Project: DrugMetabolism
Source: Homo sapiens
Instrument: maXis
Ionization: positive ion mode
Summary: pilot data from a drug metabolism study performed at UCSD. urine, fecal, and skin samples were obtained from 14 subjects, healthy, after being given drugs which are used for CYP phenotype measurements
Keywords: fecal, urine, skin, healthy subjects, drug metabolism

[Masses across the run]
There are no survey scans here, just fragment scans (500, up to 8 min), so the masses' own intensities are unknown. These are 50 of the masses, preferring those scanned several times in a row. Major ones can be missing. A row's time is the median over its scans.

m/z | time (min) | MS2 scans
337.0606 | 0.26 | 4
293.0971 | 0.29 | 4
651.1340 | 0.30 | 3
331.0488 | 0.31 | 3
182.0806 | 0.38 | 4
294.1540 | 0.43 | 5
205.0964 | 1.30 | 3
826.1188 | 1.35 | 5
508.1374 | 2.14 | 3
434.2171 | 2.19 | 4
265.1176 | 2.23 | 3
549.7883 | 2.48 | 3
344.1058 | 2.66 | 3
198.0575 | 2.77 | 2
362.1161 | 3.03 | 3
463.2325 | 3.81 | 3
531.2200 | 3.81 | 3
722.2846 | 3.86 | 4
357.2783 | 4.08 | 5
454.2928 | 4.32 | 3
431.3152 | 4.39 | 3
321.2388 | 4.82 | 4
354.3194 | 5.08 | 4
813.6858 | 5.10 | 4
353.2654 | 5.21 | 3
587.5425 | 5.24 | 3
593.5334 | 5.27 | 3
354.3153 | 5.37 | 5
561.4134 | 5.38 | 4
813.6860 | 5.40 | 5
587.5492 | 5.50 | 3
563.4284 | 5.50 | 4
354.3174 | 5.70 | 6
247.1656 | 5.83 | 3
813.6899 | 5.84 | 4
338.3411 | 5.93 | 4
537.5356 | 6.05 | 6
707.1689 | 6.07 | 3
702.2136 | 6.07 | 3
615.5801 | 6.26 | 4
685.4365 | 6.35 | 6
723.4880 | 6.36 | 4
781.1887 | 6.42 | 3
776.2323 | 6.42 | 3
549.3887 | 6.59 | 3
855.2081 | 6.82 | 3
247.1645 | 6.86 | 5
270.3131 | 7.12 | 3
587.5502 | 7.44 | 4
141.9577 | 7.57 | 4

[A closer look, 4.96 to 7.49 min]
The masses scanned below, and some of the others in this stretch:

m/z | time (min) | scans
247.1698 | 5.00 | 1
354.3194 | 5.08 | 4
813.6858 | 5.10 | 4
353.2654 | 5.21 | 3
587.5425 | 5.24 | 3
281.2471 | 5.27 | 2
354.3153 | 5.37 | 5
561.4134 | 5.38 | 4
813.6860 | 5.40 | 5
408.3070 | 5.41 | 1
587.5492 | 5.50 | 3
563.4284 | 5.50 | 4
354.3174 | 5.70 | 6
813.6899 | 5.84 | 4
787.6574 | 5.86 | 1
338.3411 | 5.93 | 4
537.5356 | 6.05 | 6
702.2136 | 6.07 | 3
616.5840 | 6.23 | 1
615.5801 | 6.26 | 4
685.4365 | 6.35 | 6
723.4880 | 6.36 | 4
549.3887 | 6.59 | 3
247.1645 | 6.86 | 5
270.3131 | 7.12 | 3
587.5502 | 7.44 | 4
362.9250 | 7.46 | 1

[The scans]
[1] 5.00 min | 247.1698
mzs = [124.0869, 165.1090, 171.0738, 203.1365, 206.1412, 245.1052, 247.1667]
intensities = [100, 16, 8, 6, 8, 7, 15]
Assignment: The ion at 124.0869 would be the monomer if this is a proton-bound dimer. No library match. Formula candidates: C16H23O2+ 0.40.

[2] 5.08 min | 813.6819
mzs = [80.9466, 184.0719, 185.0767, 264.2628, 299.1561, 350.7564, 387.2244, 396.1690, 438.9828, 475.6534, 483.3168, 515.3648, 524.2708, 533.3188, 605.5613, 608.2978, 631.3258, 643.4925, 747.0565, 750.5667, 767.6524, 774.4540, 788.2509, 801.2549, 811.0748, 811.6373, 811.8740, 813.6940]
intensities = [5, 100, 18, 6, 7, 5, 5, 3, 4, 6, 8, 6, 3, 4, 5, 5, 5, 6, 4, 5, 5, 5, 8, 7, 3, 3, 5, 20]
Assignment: Fragments are those of a sphingomyelin. Mass fits SM 42:2;O2, C47H93N2O6P, as [M+H]+. Sum composition; the individual chains are not resolved.
Assigned peaks: 184.0719 = C5H15NO4P+

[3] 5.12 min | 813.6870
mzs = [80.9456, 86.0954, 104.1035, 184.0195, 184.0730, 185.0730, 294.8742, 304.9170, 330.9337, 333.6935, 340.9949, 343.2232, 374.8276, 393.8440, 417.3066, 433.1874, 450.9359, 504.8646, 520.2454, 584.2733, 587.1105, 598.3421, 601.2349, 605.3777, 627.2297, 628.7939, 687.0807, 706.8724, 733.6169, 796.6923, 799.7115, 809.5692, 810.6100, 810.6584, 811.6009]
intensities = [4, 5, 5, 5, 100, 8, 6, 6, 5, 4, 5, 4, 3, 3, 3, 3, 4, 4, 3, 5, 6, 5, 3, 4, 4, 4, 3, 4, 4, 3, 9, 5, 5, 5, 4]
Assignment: Fragments are those of a sphingomyelin. Mass fits SM 42:2;O2, C47H93N2O6P, as [M+H]+. Sum composition; the individual chains are not resolved.
Assigned peaks: 86.0954 = C5H12N+

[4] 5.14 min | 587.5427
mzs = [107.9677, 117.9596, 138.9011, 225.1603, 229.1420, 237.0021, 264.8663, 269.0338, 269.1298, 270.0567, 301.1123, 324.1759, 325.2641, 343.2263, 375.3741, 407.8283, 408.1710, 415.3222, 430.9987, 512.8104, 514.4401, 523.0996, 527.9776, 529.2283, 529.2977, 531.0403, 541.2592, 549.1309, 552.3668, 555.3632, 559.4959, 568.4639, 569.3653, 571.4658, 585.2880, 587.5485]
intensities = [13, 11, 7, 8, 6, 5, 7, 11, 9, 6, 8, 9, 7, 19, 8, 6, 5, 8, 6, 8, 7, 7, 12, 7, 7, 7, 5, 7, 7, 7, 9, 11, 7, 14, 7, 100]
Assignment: Tentative composition C36H72N2NaO2+. This ion alone may not settle the call.

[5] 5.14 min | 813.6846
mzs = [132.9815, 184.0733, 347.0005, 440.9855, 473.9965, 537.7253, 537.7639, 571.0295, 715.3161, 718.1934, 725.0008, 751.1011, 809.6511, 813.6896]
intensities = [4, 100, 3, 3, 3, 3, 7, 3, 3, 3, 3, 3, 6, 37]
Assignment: SM 42:2;O2, C47H93N2O6P, [M+H]+; sphingomyelin by its class-specific fragments.

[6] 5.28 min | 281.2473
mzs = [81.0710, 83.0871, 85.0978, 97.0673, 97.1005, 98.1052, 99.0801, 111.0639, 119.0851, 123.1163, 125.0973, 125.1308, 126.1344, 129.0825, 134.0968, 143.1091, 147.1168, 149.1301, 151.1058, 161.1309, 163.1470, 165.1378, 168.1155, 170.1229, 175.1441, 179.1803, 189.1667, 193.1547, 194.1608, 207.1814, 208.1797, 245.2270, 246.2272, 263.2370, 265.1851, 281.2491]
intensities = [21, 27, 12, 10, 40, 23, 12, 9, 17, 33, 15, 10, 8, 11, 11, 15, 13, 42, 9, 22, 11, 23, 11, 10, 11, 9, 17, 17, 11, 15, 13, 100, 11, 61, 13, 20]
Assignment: Composition C18H33O2+; not identified further.
Assigned peaks: 81.0710 = C6H9+ | 97.1005 = C7H13+ | 99.0801 = C6H11O+ | 119.0851 = C9H11+ | 123.1163 = C9H15+ | 125.1308 = C9H17+ | 147.1168 = C11H15+ | 149.1301 = C11H17+ | 163.1470 = C12H19+ | 179.1803 = C13H23+ | 245.2270 = C18H29+ | 263.2370 = C18H31O+ | 281.2491 = precursor

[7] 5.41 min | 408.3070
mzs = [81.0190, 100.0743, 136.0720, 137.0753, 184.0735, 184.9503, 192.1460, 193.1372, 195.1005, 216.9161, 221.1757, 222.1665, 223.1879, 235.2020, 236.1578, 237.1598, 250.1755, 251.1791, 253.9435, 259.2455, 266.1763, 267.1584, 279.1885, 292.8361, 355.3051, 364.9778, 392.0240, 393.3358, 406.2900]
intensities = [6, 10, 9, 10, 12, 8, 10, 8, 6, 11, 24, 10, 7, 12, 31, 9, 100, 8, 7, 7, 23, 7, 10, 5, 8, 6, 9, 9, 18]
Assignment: Tentative composition C24H42NO4+. A better scan would help confirm this. Some main peaks are unassigned, so the spectrum may be mixed.

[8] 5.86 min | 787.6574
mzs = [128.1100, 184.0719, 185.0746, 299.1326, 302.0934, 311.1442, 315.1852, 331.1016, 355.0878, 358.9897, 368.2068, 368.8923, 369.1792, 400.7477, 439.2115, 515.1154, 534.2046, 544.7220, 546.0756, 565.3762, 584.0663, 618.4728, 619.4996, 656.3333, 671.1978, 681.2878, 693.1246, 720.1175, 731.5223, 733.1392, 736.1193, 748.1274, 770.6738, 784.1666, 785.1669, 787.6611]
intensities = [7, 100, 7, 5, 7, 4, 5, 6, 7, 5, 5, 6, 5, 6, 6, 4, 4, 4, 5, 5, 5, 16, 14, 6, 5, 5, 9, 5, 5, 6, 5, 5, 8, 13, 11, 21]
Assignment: A weak lead: SM 40:2;O2, C45H89N2O6P, [M+H]+. The selected precursor is its M+2 isotope peak.

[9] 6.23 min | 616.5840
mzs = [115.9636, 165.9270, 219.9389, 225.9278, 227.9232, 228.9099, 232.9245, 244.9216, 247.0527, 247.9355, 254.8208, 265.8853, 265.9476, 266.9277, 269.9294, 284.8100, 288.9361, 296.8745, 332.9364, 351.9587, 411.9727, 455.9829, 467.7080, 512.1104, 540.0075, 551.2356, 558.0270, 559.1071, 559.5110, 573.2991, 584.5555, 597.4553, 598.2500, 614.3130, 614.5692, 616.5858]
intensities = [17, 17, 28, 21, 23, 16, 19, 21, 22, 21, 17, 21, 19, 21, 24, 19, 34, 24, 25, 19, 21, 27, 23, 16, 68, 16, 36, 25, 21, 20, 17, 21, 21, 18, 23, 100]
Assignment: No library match. No confident formula. Neutral losses: CH4O to 584.5555.

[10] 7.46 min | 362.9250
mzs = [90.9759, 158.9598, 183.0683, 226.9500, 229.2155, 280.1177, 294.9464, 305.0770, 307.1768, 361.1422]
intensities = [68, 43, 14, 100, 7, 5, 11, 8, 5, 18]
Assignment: Reads as salt cluster ion.

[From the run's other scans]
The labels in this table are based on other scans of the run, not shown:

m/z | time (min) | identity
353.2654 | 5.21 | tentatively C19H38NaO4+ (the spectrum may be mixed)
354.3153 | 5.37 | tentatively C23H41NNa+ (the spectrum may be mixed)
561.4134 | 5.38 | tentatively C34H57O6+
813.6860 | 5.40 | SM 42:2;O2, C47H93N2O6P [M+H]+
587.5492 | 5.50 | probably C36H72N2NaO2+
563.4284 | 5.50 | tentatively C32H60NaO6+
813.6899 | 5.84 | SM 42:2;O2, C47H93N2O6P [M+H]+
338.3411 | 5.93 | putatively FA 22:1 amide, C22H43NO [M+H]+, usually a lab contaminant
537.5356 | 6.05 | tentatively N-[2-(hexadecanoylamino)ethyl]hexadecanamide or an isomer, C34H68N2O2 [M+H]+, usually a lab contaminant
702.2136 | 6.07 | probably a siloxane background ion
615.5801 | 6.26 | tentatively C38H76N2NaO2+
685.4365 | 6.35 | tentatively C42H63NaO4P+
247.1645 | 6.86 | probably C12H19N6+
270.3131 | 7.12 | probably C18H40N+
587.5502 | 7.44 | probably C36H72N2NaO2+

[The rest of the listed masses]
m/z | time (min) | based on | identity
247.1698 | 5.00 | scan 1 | unknown
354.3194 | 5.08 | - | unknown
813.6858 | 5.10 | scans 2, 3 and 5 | SM 42:2;O2, C47H93N2O6P [M+H]+
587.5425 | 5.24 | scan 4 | tentatively C36H72N2NaO2+
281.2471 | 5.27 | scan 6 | C18H33O2+
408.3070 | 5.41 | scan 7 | tentatively C24H42NO4+ (the spectrum may be mixed)
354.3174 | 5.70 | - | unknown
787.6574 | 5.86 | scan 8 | perhaps an isotope peak of C45H90N2O6P+
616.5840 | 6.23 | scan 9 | unknown
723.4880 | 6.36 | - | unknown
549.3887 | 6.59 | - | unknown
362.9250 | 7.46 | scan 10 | probably a salt cluster ion